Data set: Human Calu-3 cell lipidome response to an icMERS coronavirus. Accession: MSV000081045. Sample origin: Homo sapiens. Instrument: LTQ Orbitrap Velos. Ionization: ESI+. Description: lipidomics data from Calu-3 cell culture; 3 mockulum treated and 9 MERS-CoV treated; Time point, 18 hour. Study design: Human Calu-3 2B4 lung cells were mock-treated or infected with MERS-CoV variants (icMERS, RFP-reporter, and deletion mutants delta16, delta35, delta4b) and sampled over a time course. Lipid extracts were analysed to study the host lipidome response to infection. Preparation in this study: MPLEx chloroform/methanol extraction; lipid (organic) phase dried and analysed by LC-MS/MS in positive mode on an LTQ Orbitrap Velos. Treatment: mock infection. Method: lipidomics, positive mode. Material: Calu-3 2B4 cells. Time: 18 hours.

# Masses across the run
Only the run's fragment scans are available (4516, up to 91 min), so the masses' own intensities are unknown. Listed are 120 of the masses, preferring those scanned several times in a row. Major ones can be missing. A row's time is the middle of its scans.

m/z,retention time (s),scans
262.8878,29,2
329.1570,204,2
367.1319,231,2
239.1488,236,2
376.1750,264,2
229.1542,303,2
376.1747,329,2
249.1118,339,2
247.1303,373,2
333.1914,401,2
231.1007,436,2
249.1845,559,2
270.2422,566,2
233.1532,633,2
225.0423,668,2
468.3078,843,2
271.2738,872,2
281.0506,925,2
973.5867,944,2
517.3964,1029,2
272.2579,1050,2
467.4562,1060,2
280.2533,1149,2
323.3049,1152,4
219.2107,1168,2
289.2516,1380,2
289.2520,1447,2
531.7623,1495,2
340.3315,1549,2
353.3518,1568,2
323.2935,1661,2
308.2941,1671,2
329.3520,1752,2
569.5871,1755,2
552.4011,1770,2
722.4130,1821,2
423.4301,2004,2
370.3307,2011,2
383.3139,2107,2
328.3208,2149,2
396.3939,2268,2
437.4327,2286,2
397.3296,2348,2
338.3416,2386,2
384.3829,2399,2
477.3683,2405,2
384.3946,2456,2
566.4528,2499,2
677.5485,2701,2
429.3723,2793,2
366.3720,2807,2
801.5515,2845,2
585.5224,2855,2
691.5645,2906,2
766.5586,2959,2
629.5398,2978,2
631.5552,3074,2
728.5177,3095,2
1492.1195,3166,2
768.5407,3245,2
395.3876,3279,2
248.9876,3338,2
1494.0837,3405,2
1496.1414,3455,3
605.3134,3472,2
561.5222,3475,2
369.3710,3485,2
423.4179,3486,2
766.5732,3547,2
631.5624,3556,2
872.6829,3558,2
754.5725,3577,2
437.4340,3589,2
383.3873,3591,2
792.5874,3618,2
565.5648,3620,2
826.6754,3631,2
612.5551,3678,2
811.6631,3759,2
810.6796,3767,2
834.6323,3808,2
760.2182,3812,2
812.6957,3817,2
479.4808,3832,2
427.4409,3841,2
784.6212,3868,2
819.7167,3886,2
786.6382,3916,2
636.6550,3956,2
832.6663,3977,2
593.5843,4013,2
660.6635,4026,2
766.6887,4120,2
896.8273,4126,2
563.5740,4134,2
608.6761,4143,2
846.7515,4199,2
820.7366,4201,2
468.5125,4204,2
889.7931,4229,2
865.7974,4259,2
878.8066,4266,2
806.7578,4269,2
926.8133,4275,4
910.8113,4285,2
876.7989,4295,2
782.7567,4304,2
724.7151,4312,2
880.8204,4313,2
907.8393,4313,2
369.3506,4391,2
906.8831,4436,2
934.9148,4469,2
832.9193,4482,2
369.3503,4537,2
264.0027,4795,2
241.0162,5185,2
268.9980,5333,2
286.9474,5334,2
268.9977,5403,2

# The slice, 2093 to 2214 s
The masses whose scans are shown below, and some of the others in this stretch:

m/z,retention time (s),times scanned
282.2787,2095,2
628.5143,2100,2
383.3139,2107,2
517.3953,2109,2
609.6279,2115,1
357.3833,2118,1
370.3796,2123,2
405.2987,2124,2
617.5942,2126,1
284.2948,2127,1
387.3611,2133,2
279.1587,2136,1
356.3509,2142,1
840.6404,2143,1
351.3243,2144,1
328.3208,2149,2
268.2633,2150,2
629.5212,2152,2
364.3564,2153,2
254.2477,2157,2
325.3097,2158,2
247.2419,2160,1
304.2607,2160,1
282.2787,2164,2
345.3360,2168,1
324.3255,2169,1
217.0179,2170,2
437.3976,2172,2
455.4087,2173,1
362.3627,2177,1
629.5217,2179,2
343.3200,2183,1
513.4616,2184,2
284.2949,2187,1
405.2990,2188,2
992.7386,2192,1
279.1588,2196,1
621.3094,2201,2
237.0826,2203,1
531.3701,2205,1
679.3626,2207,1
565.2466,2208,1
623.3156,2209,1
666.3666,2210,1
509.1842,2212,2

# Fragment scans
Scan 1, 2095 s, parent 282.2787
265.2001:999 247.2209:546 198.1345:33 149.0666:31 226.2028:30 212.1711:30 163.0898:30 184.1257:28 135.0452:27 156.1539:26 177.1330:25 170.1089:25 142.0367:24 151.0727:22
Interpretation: Best ion formula, uncertain: C18H36NO+. Much of the strong signal is not assigned to this ion.

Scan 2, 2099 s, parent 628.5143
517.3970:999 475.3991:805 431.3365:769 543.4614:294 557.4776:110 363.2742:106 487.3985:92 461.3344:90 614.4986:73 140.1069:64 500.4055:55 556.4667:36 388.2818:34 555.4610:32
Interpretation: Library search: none. Ranked ion formulas (unconfirmed): C36H70NO7+, score 0.58. Assuming C36H70NO7+: peaks explained: 614.4986 C35H68NO7+, 557.4776 C33H65O6+, 543.4614 C32H63O6+, 487.3985 C28H55O6+, 475.3991 C27H55O6+, 431.3365 C24H47O6+, 363.2742 C19H39O6+, 140.1069 C8H14NO+.

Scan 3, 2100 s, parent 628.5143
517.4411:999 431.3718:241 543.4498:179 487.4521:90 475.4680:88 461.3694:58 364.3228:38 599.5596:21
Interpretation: Likely inorganic or metal-containing ion. A better scan would help confirm this. Confidence 0.53.

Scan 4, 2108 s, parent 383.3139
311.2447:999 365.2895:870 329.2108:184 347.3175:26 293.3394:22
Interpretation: The ion is C23H43O4+. A better scan would help confirm this. Much of the strong signal is not assigned to this ion.

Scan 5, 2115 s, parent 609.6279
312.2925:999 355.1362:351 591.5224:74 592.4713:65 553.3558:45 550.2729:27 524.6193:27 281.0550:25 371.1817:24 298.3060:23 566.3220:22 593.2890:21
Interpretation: Likely siloxane background ion. A better scan would help confirm this. Confidence 0.93.

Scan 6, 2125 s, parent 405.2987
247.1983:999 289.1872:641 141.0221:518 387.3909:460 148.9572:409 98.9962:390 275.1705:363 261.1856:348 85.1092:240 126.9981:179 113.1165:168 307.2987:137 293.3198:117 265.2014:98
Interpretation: Best ion formula, uncertain: C25H41O4+. A better scan would help confirm this. Much of the strong signal is not assigned to this ion.

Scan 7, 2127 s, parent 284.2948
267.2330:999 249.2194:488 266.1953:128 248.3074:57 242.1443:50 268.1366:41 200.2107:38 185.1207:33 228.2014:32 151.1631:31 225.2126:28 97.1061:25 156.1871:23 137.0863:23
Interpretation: Best ion formula, uncertain: C18H38NO+.

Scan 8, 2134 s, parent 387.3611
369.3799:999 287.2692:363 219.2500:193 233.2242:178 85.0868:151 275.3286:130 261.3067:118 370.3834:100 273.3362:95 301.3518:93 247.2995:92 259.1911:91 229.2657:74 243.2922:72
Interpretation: The ion is C27H47O+. A better scan would help confirm this. Much of the strong signal is not assigned to this ion.

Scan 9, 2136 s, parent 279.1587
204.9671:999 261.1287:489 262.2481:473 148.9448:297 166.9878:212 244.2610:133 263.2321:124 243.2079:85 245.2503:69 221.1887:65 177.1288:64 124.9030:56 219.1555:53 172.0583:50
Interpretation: The ion is C16H23O4+. A better scan would help confirm this. Much of the strong signal is not assigned to this ion.

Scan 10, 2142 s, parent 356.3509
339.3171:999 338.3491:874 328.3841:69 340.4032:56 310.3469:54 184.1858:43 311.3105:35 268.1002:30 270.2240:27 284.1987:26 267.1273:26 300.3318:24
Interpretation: Best ion formula, uncertain: C22H46NO2+.

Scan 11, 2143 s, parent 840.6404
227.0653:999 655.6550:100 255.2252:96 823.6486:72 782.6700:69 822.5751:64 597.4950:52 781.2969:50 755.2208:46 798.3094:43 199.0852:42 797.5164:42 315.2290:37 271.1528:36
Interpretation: Best ion formula, uncertain: C44H90NO13+. A better scan would help confirm this.

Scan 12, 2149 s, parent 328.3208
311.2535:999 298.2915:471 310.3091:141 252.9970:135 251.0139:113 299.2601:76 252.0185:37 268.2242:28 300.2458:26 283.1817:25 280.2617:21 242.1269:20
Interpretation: Best ion formula, uncertain: C20H42NO2+. Much of the strong signal is not assigned to this ion.

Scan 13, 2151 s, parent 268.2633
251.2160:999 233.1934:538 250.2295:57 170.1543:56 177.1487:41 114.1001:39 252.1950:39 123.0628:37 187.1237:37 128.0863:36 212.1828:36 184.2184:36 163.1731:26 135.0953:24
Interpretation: Best ion formula, uncertain: C17H34NO+. A better scan would help confirm this. Much of the strong signal is not assigned to this ion.

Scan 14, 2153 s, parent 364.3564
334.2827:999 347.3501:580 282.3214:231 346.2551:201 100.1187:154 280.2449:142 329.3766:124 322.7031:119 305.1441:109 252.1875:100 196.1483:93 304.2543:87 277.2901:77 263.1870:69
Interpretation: Best ion formula, uncertain: C24H46NO+. A better scan would help confirm this.

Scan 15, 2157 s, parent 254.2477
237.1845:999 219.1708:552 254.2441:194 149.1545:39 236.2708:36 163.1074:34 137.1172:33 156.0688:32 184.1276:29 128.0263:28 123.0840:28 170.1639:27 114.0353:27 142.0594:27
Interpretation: The ion is C16H32NO+. A better scan would help confirm this. Much of the strong signal is not assigned to this ion.

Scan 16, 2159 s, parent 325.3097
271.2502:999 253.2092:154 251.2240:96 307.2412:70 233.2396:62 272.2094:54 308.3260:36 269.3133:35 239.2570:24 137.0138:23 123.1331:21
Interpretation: The ion is C21H41O2+. A better scan would help confirm this.

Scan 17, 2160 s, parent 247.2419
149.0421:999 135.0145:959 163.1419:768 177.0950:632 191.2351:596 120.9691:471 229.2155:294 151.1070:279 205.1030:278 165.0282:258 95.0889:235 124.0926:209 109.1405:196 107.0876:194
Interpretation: Best ion formula, uncertain: C18H31+. A better scan would help confirm this. Much of the strong signal is not assigned to this ion.

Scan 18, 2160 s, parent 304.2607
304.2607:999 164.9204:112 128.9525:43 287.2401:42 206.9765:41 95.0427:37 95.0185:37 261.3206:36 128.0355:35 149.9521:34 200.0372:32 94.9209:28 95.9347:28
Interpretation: The ion is C18H35NNaO+. This ion alone may not settle the call.

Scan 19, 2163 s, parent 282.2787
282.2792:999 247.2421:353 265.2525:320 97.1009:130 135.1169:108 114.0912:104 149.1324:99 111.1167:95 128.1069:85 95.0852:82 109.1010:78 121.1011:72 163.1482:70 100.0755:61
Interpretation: A weak lead: FA 18:1 amide, C18H35NO, [M+H]+. Confidence 0.61.
Annotated peaks:
  m/z 95.0852 C7H11+
  m/z 97.1009 C7H13+
  m/z 100.0755 C5H10NO+
  m/z 109.1010 C8H13+
  m/z 111.1167 C8H15+
  m/z 114.0912 C6H12NO+
  m/z 121.1011 C9H13+
  m/z 128.1069 C7H14NO+
  m/z 135.1169 C10H15+
  m/z 149.1324 C11H17+
  m/z 247.2421 C18H31+ (H2O + NH3 lost)
  m/z 265.2525 C18H33O+ (NH3 lost)
  m/z 282.2792 C18H36NO+ (precursor)

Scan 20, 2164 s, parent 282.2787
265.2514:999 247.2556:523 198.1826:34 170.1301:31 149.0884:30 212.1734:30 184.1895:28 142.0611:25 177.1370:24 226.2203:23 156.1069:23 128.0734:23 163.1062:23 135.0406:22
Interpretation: The ion is C18H36NO+. Confidence 0.98. Class: Fatty Acyls. A better scan would help confirm this.
Annotated peaks:
  m/z 265.2514 C18H33O+ (NH3 lost)

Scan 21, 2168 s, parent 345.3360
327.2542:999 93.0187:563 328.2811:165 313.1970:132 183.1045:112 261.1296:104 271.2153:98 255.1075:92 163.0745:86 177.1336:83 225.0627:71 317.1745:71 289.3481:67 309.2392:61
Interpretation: Best ion formula, uncertain: C21H45O3+. A better scan would help confirm this. Much of the strong signal is not assigned to this ion.

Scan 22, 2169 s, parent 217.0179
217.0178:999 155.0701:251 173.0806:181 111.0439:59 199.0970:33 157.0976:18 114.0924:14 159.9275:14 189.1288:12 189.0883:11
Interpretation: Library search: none. Formula: undetermined. Low-mass fragments fit 111.0439 C6H7O2+.

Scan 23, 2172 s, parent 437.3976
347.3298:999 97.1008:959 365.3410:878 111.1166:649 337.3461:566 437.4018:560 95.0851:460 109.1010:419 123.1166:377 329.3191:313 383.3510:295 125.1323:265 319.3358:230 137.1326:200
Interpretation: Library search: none. Ranked ion formulas (unconfirmed): C28H53O3+, score 0.90. Assuming C28H53O3+: peaks explained: 383.3510 C24H47O3+, 365.3410 C24H45O2+, 347.3298 C24H43O+, 337.3461 C23H45O+, 319.3358 C23H43+, 137.1326 C10H17+, 125.1323 C9H17+, 123.1166 C9H15+, 111.1166 C8H15+, 109.1010 C8H13+, 97.1008 C7H13+, 95.0851 C7H11+.

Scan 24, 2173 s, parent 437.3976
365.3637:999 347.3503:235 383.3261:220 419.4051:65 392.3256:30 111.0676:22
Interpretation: Best ion formula, uncertain: C28H53O3+. A better scan would help confirm this. Much of the strong signal is not assigned to this ion.

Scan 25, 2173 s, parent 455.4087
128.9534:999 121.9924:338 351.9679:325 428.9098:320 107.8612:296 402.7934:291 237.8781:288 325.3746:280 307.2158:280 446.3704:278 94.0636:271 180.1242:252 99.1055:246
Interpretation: Best ion formula, uncertain: C28H55O4+. A better scan would help confirm this.

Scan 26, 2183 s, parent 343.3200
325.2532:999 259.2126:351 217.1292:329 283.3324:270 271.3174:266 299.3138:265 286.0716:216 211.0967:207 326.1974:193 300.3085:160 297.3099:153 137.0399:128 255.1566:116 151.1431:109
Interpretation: Best ion formula, uncertain: C21H43O3+.

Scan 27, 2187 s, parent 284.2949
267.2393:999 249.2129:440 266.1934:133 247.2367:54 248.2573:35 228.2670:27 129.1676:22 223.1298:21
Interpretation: Best ion formula, uncertain: C18H38NO+. A better scan would help confirm this.

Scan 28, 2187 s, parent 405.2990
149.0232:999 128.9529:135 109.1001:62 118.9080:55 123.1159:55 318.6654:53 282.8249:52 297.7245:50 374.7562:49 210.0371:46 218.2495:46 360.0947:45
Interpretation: Best ion formula, uncertain: C25H41O4+. A better scan would help confirm this. Confidence 0.87.
Annotated peaks:
  m/z 109.1001 C8H13+
  m/z 123.1159 C9H15+
  m/z 149.0232 C8H5O3+

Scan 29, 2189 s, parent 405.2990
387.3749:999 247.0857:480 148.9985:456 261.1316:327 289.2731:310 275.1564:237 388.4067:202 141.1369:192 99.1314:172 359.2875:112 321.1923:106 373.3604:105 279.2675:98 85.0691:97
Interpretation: Best ion formula, uncertain: C25H41O4+. A better scan would help confirm this. Much of the strong signal is not assigned to this ion.

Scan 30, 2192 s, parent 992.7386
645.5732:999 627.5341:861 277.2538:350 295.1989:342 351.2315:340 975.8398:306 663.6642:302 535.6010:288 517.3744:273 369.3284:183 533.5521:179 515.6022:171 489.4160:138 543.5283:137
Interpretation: Best ion formula, uncertain: C57H102NO12+. A better scan would help confirm this.

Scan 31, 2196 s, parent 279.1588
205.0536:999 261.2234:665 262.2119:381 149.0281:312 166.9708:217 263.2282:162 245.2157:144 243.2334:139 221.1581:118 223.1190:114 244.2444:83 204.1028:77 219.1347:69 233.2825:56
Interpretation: The ion is C16H23O4+. A better scan would help confirm this. Much of the strong signal is not assigned to this ion.

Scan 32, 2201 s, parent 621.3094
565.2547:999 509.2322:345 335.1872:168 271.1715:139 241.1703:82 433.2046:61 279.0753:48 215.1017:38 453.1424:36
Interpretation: The ion is C33H51O7P2+. A better scan would help confirm this.

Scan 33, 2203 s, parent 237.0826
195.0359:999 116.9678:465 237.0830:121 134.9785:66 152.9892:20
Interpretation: Likely inorganic or metal-containing ion. Confidence 0.93.

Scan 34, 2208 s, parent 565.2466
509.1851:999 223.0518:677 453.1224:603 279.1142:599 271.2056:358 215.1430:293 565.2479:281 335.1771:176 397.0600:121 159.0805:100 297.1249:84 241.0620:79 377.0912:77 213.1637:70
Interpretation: Best ion formula, uncertain: C29H43O7P2+. Confidence 0.58.
Annotated peaks:
  m/z 159.0805 C11H11O+
  m/z 213.1637 C16H21+
  m/z 215.1430 C15H19O+
  m/z 223.0518 C11H12O3P+
  m/z 241.0620 C11H14O4P+
  m/z 271.2056 C19H27O+
  m/z 279.1142 C15H20O3P+
  m/z 297.1249 C15H22O4P+
  m/z 335.1771 C19H28O3P+
  m/z 377.0912 C15H23O7P2+
  m/z 397.0600 C17H19O7P2+
  m/z 453.1224 C21H27O7P2+
  m/z 509.1851 C25H35O7P2+ (C4H8 lost)
  m/z 565.2479 C29H43O7P2+ (precursor)

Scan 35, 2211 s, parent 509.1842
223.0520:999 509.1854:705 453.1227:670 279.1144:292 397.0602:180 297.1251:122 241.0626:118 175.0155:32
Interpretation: Likely metal adduct ion. Confidence 0.66.

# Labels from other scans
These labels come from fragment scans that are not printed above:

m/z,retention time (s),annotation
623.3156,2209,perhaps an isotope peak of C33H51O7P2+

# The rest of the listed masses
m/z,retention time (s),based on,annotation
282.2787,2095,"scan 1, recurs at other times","tentatively C18H36NO+ (the spectrum may be mixed) (perhaps background, or a peak's tail)"
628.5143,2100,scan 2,unknown
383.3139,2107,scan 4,probably C23H43O4+ (the spectrum may be mixed)
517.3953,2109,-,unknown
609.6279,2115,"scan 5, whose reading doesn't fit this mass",unknown
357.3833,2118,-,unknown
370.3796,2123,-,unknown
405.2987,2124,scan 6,tentatively C25H41O4+ (the spectrum may be mixed)
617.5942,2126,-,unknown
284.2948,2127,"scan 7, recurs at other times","tentatively C18H38NO+ (perhaps background, or a peak's tail)"
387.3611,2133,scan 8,probably C27H47O+ (the spectrum may be mixed)
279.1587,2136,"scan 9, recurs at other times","probably C16H23O4+ (the spectrum may be mixed) (perhaps background, or a peak's tail)"
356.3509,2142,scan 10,tentatively C22H46NO2+
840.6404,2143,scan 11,tentatively C44H90NO13+
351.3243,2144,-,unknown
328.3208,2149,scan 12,tentatively C20H42NO2+ (the spectrum may be mixed)
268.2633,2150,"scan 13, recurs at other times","tentatively C17H34NO+ (the spectrum may be mixed) (perhaps background, or a peak's tail)"
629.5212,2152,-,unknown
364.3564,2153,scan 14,tentatively C24H46NO+
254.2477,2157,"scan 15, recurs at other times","probably C16H32NO+ (the spectrum may be mixed) (perhaps background, or a peak's tail)"
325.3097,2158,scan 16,probably C21H41O2+
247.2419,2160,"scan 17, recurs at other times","tentatively C18H31+ (the spectrum may be mixed) (perhaps background, or a peak's tail)"
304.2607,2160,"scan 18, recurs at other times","probably C18H35NNaO+ (perhaps background, or a peak's tail)"
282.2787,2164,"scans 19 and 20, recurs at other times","tentatively FA 18:1 amide, C18H35NO [M+H]+, usually a lab contaminant (perhaps background, or a peak's tail)"
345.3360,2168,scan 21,tentatively C21H45O3+ (the spectrum may be mixed)
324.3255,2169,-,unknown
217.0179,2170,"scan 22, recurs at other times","unknown (perhaps background, or a peak's tail)"
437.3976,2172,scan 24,tentatively C28H53O3+ (the spectrum may be mixed)
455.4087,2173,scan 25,tentatively C28H55O4+
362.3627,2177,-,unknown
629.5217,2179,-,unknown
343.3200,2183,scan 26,tentatively C21H43O3+
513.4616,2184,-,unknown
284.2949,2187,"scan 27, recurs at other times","tentatively C18H38NO+ (perhaps background, or a peak's tail)"
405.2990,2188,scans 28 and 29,tentatively C25H41O4+
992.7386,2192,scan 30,tentatively C57H102NO12+
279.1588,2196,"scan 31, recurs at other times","probably C16H23O4+ (the spectrum may be mixed) (perhaps background, or a peak's tail)"
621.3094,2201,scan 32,probably C33H51O7P2+
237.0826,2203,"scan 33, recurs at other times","probably an inorganic or metal-containing ion (perhaps background, or a peak's tail)"
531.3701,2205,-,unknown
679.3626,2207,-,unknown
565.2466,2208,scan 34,tentatively C29H43O7P2+
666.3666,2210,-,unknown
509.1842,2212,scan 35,probably a metal adduct ion